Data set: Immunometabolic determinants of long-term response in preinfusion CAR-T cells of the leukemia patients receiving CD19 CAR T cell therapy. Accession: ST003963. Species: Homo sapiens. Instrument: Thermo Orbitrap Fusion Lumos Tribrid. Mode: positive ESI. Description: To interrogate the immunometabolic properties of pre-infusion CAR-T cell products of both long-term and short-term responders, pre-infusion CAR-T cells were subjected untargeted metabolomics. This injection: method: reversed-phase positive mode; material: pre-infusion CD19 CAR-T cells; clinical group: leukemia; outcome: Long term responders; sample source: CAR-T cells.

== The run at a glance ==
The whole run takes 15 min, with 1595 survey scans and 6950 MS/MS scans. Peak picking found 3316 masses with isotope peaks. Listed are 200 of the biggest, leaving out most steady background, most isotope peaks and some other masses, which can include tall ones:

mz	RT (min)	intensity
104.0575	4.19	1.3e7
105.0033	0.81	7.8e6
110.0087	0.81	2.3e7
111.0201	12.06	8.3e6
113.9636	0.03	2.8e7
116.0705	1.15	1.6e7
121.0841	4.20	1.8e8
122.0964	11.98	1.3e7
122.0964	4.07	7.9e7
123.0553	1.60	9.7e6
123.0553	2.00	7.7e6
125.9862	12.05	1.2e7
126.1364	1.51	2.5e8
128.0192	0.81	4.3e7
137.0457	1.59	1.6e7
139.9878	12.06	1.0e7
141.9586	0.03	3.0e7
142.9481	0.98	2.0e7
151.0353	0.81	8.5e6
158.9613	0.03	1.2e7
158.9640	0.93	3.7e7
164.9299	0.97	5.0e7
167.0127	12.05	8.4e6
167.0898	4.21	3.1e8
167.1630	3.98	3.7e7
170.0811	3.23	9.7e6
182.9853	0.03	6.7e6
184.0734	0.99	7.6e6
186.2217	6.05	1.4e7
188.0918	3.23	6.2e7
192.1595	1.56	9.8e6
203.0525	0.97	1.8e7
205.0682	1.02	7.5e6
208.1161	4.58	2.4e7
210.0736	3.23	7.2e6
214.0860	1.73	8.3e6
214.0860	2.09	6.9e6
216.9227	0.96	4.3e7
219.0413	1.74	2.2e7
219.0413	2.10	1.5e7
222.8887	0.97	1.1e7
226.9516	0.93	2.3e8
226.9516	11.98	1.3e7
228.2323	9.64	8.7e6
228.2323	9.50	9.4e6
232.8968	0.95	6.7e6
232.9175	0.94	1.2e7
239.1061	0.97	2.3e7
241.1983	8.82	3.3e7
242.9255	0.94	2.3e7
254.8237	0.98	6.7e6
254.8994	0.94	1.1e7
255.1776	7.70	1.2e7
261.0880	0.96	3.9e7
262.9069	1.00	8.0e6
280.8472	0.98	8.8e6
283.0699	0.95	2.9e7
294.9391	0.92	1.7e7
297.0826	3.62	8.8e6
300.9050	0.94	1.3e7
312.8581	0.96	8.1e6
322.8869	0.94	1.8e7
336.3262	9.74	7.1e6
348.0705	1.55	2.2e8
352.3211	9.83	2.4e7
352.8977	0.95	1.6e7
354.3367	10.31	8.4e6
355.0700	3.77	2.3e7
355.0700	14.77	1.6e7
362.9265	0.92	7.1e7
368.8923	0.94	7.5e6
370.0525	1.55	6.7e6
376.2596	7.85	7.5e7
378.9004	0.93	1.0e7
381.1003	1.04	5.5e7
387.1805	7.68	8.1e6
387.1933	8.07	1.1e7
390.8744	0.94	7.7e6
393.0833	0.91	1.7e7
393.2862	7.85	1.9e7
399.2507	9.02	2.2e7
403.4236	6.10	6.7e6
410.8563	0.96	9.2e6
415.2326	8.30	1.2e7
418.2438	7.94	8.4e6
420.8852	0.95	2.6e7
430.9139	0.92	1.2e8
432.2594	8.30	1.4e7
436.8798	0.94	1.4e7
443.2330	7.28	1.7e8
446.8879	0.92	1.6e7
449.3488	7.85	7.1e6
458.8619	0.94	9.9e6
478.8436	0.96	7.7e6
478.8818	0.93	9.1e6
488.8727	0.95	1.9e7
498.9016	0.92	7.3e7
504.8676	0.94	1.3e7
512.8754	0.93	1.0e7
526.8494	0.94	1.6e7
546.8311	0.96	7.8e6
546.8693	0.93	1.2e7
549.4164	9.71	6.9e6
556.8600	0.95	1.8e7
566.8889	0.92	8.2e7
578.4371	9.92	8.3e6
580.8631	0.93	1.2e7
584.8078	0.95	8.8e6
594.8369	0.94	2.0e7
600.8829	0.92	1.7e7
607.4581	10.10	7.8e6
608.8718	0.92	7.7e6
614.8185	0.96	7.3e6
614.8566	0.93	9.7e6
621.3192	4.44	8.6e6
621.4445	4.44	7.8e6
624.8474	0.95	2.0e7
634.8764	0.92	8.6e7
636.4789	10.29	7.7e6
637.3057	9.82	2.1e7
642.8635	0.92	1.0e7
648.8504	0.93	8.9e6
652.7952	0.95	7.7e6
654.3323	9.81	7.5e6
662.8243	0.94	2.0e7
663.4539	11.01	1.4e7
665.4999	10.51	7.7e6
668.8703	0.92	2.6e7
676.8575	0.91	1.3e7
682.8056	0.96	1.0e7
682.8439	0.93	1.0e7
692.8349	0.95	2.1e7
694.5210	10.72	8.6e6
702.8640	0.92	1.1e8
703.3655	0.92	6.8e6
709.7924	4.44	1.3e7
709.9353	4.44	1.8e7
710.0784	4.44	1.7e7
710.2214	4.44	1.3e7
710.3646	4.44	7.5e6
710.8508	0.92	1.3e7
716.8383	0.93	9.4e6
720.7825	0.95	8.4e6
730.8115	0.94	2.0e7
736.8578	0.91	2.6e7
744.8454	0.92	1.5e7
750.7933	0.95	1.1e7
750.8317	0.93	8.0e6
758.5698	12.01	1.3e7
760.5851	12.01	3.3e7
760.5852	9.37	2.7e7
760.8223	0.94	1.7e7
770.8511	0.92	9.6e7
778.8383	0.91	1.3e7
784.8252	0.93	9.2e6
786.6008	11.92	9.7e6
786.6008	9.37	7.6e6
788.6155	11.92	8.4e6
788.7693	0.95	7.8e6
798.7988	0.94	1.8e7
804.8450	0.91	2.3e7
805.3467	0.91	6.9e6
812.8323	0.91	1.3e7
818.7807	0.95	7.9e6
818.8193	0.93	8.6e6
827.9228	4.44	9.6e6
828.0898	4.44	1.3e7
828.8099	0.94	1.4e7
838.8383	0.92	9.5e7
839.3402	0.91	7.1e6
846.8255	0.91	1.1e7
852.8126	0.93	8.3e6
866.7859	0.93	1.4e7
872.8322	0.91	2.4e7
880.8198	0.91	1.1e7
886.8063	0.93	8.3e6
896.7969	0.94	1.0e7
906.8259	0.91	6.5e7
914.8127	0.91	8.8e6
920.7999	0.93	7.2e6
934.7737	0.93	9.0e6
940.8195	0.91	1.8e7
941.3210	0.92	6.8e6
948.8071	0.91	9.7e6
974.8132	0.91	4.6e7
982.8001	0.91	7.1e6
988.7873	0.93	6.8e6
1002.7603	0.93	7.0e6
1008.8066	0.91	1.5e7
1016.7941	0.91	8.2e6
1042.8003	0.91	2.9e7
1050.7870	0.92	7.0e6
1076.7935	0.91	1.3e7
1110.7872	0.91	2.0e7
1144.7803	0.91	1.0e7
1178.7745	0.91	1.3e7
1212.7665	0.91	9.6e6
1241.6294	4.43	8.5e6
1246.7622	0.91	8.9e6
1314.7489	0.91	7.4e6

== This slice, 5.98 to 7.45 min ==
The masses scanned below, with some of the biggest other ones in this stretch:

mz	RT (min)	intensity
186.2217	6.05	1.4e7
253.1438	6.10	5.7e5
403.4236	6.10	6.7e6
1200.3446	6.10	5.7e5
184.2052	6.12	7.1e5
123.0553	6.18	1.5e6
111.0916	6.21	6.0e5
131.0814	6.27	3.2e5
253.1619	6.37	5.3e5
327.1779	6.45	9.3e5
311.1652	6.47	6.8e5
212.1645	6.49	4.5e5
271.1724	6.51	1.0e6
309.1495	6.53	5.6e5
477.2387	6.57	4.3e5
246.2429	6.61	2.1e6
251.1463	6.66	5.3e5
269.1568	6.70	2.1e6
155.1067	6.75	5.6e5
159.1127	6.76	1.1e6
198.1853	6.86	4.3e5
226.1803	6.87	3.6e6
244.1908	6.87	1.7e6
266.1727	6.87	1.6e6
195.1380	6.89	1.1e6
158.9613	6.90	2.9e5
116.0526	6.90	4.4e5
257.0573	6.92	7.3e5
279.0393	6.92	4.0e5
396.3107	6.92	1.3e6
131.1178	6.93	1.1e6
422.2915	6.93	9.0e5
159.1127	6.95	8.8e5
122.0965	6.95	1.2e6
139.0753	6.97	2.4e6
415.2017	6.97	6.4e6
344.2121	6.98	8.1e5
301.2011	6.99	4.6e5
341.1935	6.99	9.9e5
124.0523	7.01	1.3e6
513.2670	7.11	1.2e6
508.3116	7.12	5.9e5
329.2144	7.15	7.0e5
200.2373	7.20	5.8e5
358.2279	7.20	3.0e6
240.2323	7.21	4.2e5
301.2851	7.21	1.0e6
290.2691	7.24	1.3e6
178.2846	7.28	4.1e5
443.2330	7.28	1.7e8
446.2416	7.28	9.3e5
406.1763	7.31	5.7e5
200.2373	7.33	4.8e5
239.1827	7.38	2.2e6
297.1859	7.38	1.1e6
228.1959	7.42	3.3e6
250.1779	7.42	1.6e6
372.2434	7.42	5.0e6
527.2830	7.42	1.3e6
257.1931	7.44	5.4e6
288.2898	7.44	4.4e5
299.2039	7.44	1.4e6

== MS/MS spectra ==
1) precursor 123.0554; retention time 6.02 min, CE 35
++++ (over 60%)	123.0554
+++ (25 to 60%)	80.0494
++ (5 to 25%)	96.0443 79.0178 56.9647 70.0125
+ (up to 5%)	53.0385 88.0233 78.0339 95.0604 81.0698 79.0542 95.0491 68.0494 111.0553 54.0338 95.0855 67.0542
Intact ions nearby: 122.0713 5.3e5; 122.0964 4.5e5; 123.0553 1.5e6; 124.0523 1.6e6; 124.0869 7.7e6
Tentative: Nicotinamide (C6H6N2O, [M+H]+), NC(=O)c1cccnc1, or a close isomer. The spectrum does not separate it from Isonicotinamide (NC(=O)c1ccncc1).
Peak assignments: 53.0385: C4H5+ (loss of C2H2N2O); 68.0494: C4H6N+ (loss of C2HNO); 78.0339: C5H4N+ (loss of CH3NO); 80.0494: C5H6N+ (loss of HNCO); 96.0443: C5H6NO+ (loss of HCN); 123.0554: C6H7N2O+ (precursor)

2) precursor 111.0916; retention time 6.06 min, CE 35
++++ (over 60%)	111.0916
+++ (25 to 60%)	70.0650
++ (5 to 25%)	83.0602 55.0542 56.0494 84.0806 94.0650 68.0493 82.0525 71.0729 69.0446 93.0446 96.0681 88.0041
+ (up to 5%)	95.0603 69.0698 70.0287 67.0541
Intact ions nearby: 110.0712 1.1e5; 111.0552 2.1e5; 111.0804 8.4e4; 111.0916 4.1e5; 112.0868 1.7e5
Composition C6H11N2+; not identified further.
Peak assignments: 55.0542: C4H7+ (loss of C2H4N2); 56.0494: C3H6N+ (loss of C3H5N); 67.0541: C5H7+ (loss of CH4N2); 68.0493: C4H6N+ (loss of C2H5N); 69.0446: C3H5N2+ (loss of C3H6); 69.0698: C5H9+ (loss of CH2N2); 70.0650: C4H8N+ (loss of C2H3N); 83.0602: C4H7N2+ (loss of C2H4); 84.0806: C5H10N+ (loss of HCN); 94.0650: C6H8N+ (loss of NH3); 95.0603: C5H7N2+ (loss of CH4); 111.0916: C6H11N2+ (precursor)

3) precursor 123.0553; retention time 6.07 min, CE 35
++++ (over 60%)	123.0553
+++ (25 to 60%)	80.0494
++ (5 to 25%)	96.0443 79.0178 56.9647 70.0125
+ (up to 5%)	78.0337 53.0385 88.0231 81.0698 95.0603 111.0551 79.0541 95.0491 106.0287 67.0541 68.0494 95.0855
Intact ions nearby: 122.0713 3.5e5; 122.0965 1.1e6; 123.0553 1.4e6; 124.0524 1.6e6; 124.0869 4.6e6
Level 3: C6H6N2O | [M+H]+ | Nicotinamide or isomer | NC(=O)c1cccnc1 Could also be Isonicotinamide (NC(=O)c1ccncc1).
Peak assignments: 53.0385: C4H5+ (loss of C2H2N2O); 68.0494: C4H6N+ (loss of C2HNO); 78.0337: C5H4N+ (loss of CH3NO); 80.0494: C5H6N+ (loss of HNCO); 96.0443: C5H6NO+ (loss of HCN); 106.0287: C6H4NO+ (loss of NH3); 123.0553: C6H7N2O+ (precursor)

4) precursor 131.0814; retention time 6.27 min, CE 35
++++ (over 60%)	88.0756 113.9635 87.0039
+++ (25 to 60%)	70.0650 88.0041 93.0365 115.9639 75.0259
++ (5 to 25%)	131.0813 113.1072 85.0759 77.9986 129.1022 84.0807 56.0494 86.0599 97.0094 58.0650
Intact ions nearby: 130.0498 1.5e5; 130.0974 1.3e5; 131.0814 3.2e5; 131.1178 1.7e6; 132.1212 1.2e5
Ion C5H11N2O2+, likely [M+H]+ of C5H10N2O2; structure open. The spectrum may be mixed.

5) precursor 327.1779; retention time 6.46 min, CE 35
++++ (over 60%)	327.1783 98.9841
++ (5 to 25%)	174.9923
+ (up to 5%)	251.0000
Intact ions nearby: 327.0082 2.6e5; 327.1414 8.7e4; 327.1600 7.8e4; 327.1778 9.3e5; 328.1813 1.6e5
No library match. Candidate ion formulas, none certain: C15H28NaO6+ 0.31.

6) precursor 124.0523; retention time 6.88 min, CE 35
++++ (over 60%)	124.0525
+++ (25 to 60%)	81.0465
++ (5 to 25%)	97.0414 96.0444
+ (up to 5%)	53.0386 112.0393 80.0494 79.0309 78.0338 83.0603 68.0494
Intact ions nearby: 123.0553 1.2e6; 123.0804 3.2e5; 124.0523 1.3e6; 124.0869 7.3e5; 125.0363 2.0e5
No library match. Candidate ion formulas, none certain: C3H11NO2P+ 0.10. Mass differences fit HCN to 97.0414, HNCO to 81.0465. Fragments with one fitting formula: 96.0444 C5H6NO+, 80.0494 C5H6N+, 53.0386 C4H5+.

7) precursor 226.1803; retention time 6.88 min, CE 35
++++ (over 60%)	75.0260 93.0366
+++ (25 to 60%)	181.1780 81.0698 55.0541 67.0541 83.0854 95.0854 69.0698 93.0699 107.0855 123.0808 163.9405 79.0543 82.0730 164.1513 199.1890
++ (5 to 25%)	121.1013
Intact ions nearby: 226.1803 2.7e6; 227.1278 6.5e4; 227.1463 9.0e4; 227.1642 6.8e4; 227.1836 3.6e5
Composition C13H24NO2+; not identified further. A better scan would help confirm this.
Peak assignments: 55.0541: C4H7+; 67.0541: C5H7+; 69.0698: C5H9+; 79.0543: C6H7+; 81.0698: C6H9+; 83.0854: C6H11+; 93.0699: C7H9+; 95.0854: C7H11+; 107.0855: C8H11+; 121.1013: C9H13+; 123.0808: C8H11O+

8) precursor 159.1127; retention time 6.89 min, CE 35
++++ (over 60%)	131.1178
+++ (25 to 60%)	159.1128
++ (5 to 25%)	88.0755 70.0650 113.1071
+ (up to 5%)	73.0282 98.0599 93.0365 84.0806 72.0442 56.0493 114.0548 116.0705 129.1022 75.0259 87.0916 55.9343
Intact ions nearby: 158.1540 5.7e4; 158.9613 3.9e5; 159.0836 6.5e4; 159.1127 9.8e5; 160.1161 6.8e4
Likely 4-(2-hydroxyethyl)piperazine-1-carbaldehyde, O=CN1CCN(CCO)CC1 (C7H14N2O2, [M+H]+). Likely class: Diazinanes.
Peak assignments: 70.0650: C4H8N+ (loss of C3H7NO2); 73.0282: C3H5O2+ (loss of C4H10N2); 88.0755: C4H10NO+ (loss of C3H5NO); 98.0599: C5H8NO+ (loss of C2H7NO); 113.1071: C6H13N2+ (loss of CH2O2); 131.1178: C6H15N2O+ (loss of CO); 159.1128: C7H15N2O2+ (precursor)
Structure candidates for C7H14N2O2 [M+H]+, most likely first: 0.73 4-(2-hydroxyethyl)piperazine-1-carbaldehyde, O=CN1CCN(CCO)CC1; 0.03 1-(2-hydroxyethyl)-3-methylpiperazin-2-one, CC1NCCN(CCO)C1=O; 0.24 none of these

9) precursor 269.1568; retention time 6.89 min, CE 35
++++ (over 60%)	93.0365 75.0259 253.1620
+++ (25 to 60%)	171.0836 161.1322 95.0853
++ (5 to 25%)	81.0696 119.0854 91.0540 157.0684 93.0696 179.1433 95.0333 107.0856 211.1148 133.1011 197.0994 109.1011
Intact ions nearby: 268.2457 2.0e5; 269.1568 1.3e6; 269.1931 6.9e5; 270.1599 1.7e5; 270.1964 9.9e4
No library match. Candidate ion formulas, none certain: C15H25O2S+ 0.75. Under C15H25O2S+: assigned product ions: 211.1148 C12H19OS+, 197.0994 C11H17OS+, 179.1433 C12H19O+, 171.0836 C9H15OS+, 161.1322 C12H17+, 157.0684 C8H13OS+, 133.1011 C10H13+, 119.0854 C9H11+, 109.1011 C8H13+, 107.0856 C8H11+, 95.0853 C7H11+, 93.0696 C7H9+, 93.0365 C3H9OS+, 91.0540 C7H7+, 81.0696 C6H9+, 75.0259 C3H7S+.

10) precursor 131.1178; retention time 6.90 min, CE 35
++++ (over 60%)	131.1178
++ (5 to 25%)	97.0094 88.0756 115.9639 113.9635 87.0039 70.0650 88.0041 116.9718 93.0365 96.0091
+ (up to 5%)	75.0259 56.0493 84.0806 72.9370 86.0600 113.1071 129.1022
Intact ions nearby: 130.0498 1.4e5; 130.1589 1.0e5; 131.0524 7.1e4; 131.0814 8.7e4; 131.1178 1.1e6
Composition C6H15N2O+; not identified further. Possibly formed in the source.

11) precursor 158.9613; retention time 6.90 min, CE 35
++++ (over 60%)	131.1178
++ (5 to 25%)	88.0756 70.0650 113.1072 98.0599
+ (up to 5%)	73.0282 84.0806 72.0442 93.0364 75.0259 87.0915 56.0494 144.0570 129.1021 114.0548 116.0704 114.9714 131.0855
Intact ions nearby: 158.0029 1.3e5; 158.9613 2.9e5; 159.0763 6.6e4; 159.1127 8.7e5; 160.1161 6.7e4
Probably not a sample metabolite as such: iron adduct ion, FeC3H5NO3+. A better scan would help confirm this. The spectrum may be mixed.

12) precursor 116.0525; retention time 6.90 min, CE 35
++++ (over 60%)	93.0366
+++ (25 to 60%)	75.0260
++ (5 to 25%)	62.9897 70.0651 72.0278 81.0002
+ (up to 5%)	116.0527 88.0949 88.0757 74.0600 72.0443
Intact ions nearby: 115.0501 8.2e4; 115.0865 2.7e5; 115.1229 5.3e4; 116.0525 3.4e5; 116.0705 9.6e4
Probably not a sample metabolite as such: aluminium adduct ion, AlC3H9N2O+.

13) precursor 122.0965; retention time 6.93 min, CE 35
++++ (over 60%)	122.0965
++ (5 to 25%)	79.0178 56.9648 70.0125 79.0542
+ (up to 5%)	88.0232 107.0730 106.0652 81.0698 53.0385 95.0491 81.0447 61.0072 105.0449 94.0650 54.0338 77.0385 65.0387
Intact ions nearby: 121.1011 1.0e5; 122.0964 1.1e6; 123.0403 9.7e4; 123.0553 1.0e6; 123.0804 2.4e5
Ion C8H12N+, likely [M+H]+ of C8H11N; structure open.

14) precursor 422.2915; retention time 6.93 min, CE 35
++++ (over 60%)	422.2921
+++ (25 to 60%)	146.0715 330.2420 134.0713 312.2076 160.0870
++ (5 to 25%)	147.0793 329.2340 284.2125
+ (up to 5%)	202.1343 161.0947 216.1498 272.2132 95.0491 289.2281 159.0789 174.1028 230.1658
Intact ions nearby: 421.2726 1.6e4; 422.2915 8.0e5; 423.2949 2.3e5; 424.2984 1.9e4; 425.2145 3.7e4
Tentative composition C25H36N5O+.
Peak assignments: 95.0491: C6H7O+; 134.0713: C7H8N3+; 146.0715: C8H8N3+; 147.0793: C8H9N3+•; 160.0870: C9H10N3+; 174.1028: C10H12N3+; 202.1343: C12H16N3+; 216.1498: C13H18N3+; 284.2125: C18H26N3+; 289.2281: C18H29N2O+; 312.2076: C19H26N3O+; 329.2340: C19H29N4O+ (loss of C6H7N); 330.2420: C19H30N4O+•; 422.2921: C25H36N5O+ (precursor)

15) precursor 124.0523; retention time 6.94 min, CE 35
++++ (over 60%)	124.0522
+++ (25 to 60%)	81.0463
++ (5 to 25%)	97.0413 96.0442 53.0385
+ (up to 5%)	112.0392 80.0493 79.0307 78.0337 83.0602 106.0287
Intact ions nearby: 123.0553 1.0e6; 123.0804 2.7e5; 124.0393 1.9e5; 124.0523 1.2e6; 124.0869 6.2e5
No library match. Candidate ion formulas, none certain: C3H11NO2P+ 0.11. Mass differences fit HCN to 97.0413, HNCO to 81.0463. Fragments with one fitting formula: 96.0442 C5H6NO+, 80.0493 C5H6N+, 53.0385 C4H5+.

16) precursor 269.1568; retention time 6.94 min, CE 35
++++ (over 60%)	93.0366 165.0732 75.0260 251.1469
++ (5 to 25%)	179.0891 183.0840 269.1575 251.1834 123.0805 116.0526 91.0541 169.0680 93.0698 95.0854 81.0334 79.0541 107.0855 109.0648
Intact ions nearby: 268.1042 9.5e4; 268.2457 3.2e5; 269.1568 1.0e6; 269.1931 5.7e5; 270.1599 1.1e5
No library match. Candidate ion formulas, none certain: C15H25O2S+ 0.85. Under C15H25O2S+: assigned product ions: 251.1469 C15H23OS+, 183.0840 C10H15OS+, 179.0891 C11H15S+, 169.0680 C9H13OS+, 165.0732 C10H13S+, 123.0805 C8H11O+, 109.0648 C7H9O+, 107.0855 C8H11+, 95.0854 C7H11+, 93.0698 C7H9+, 93.0366 C3H9OS+, 91.0541 C7H7+, 81.0334 C5H5O+, 79.0541 C6H7+, 75.0260 C3H7S+. Mass differences fit H2O to 251.1469.

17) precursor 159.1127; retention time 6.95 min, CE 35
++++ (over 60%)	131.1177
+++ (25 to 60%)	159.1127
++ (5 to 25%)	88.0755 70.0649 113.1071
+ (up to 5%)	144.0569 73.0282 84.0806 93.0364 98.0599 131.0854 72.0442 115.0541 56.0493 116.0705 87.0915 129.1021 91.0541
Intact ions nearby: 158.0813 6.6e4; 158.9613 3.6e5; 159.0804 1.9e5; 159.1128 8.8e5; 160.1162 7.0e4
Likely 4-(2-hydroxyethyl)piperazine-1-carbaldehyde, O=CN1CCN(CCO)CC1 (C7H14N2O2, [M+H]+). Likely class: Diazinanes.
Peak assignments: 70.0649: C4H8N+ (loss of C3H7NO2); 73.0282: C3H5O2+ (loss of C4H10N2); 84.0806: C5H10N+ (loss of C2H5NO2); 88.0755: C4H10NO+ (loss of C3H5NO); 113.1071: C6H13N2+ (loss of CH2O2); 131.1177: C6H15N2O+ (loss of CO); 159.1127: C7H15N2O2+ (precursor)
Structure candidates for C7H14N2O2 [M+H]+, most likely first: 0.73 4-(2-hydroxyethyl)piperazine-1-carbaldehyde, O=CN1CCN(CCO)CC1; 0.03 1-(2-hydroxyethyl)-3-methylpiperazin-2-one, CC1NCCN(CCO)C1=O; 0.24 none of these

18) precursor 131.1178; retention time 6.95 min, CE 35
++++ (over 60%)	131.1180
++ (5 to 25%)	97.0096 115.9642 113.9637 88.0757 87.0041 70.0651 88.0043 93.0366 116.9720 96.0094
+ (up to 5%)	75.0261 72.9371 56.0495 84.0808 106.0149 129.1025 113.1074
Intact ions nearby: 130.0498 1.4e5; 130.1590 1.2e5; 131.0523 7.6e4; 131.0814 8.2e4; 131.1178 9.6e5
Composition C6H15N2O+; not identified further. Possibly formed in the source.

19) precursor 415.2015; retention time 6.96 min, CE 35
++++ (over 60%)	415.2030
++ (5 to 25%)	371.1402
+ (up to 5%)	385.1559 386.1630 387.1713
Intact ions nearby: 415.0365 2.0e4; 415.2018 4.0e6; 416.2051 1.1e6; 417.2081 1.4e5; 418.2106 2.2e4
Composition C26H27N2O3+; not identified further.

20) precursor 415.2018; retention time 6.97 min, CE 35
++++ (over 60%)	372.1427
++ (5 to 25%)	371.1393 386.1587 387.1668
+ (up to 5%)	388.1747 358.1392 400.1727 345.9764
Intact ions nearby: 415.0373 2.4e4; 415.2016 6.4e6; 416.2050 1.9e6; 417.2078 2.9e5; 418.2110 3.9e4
Composition C26H27N2O3+; not identified further. A better scan would help confirm this. Much of the strong signal is not assigned to this ion.

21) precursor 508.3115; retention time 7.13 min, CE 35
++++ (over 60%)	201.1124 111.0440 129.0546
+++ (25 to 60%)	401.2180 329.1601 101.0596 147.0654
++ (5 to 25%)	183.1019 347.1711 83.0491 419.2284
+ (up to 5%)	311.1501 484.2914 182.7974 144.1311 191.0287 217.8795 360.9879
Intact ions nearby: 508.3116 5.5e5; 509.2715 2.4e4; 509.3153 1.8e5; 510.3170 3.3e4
Likely O=C(CCCCC(=O)OCCCCOC(=O)CCCCC(=O)OCCCCO)OCCCCO (C24H42O10, [M+NH4]+). Likely class: Carboxylic acids and derivatives.
Peak assignments: 83.0491: C5H7O+; 101.0596: C5H9O2+; 111.0440: C6H7O2+; 129.0546: C6H9O3+; 147.0654: C6H11O4+; 183.1019: C10H15O3+; 201.1124: C10H17O4+; 419.2284: C20H35O9+ (loss of C4H11NO)
Structure candidates for C24H42O10 [M+NH4]+, most likely first: 0.77 O=C(CCCCC(=O)OCCCCOC(=O)CCCCC(=O)OCCCCO)OCCCCO; 0.23 none of these

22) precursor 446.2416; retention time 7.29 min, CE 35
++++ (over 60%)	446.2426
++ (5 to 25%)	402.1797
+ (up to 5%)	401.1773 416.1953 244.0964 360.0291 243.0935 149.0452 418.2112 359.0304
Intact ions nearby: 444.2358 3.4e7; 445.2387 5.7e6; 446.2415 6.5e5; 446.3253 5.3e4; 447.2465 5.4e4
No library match. Candidate ion formulas, none certain: C20H37N3O6P+ 0.42.

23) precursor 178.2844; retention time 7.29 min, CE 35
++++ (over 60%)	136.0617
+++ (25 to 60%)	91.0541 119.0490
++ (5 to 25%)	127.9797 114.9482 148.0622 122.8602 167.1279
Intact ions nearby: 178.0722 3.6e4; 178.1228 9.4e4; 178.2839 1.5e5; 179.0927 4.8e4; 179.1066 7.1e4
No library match. No confident formula.

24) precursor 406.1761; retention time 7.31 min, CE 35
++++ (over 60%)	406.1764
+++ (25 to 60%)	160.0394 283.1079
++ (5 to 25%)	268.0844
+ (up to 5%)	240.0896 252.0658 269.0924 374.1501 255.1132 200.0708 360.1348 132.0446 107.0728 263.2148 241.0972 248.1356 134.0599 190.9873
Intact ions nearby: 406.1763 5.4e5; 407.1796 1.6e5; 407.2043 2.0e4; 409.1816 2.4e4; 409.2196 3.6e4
Ion C23H24N3O4+, likely [M+H]+ of C23H23N3O4; structure open.
Peak assignments: 132.0446: C8H6NO+; 160.0394: C9H6NO2+; 200.0708: C12H10NO2+; 240.0896: C14H12N2O2+•; 252.0658: C15H10NO3+; 255.1132: C15H15N2O2+; 268.0844: C15H12N2O3+•; 269.0924: C15H13N2O3+; 283.1079: C16H15N2O3+; 360.1348: C21H18N3O3+ (loss of C2H6O); 374.1501: C22H20N3O3+ (loss of CH4O); 406.1764: C23H24N3O4+ (precursor)

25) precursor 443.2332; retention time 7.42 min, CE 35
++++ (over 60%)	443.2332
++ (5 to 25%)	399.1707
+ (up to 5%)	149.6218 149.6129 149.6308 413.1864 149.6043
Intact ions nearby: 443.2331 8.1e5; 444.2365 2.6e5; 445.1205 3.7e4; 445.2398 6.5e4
Composition C28H31N2O3+; not identified further. Likely class: Benzopyrans.
Peak assignments: 399.1707: C25H23N2O3+ (loss of C3H8); 413.1864: C26H25N2O3+ (loss of C2H6); 443.2332: C28H31N2O3+ (precursor)

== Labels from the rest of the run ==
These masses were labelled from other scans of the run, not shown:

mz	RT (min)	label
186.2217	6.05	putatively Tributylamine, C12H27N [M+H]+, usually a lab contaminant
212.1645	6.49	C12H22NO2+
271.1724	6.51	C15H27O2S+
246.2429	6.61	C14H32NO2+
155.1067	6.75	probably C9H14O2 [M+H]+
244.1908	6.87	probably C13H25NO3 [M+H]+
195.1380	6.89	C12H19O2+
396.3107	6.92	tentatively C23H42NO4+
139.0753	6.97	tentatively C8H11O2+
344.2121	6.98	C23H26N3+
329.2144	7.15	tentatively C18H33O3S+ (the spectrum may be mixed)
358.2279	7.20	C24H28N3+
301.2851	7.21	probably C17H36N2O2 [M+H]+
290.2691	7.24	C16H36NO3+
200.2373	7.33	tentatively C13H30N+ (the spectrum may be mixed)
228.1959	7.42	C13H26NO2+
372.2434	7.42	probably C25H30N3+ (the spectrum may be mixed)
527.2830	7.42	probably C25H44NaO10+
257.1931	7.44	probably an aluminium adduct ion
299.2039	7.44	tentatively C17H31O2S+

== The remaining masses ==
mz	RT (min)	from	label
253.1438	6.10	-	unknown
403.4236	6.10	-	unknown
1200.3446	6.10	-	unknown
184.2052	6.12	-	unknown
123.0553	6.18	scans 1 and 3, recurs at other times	tentatively Nicotinamide or an isomer, C6H6N2O [M+H]+ (perhaps background, or a peak's tail)
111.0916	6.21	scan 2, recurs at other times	C6H11N2+ (perhaps background, or a peak's tail)
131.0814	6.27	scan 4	probably C5H10N2O2 [M+H]+ (the spectrum may be mixed)
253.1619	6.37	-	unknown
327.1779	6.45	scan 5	unknown
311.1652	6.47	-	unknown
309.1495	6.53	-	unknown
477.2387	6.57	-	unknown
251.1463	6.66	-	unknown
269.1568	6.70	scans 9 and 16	unknown
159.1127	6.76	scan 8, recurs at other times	likely 4-(2-hydroxyethyl)piperazine-1-carbaldehyde, C7H14N2O2 [M+H]+, usually a lab contaminant (perhaps background, or a peak's tail)
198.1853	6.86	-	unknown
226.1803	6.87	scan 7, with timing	probably [M+H-H2O]+ of the molecule that gives 244.1908 (C13H25NO3)
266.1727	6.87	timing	probably [M+Na]+ of the molecule that gives 244.1908 (C13H25NO3)
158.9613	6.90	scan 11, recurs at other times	probably an iron adduct ion (perhaps background, or a peak's tail)
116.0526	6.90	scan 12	probably an aluminium adduct ion
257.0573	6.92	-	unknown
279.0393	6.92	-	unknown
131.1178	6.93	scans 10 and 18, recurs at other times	probably C6H15N2O+ (perhaps background, or a peak's tail)
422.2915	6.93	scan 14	tentatively C25H36N5O+
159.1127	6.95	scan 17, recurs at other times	likely 4-(2-hydroxyethyl)piperazine-1-carbaldehyde, C7H14N2O2 [M+H]+, usually a lab contaminant (perhaps background, or a peak's tail)
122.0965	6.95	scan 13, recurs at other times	probably C8H11N [M+H]+ (perhaps background, or a peak's tail)
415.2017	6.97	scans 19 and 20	probably C26H27N2O3+
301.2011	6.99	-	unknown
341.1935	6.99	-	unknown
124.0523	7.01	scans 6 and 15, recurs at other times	unknown (perhaps background, or a peak's tail)
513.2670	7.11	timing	probably [M+Na]+ of the molecule that gives 508.3116 (C24H42O10), usually a lab contaminant
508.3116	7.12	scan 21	likely O=C(CCCCC(=O)OCCCCOC(=O)CCCCC(=O)OCCCCO)OCCCCO, C24H42O10 [M+NH4]+, usually a lab contaminant
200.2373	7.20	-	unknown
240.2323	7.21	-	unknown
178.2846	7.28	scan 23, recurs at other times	unknown (perhaps background, or a peak's tail)
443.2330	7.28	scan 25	C28H31N2O3+
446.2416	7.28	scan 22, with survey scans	probably an isotope peak of 443.2330
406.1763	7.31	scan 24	probably C23H23N3O4 [M+H]+
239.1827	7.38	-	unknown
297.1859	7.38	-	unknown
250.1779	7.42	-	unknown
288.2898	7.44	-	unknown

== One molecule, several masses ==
- At 6.87 min, 3 masses probably come from one molecule, C13H25NO3: 244.1908 [M+H]+, 266.1727 [M+Na]+ and 226.1803 [M+H-H2O]+.
- At 7.12 min, 2 masses probably come from one molecule, likely O=C(CCCCC(=O)OCCCCOC(=O)CCCCC(=O)OCCCCO)OCCCCO (C24H42O10), usually a lab contaminant: 508.3116 [M+NH4]+ and 513.2670 [M+Na]+.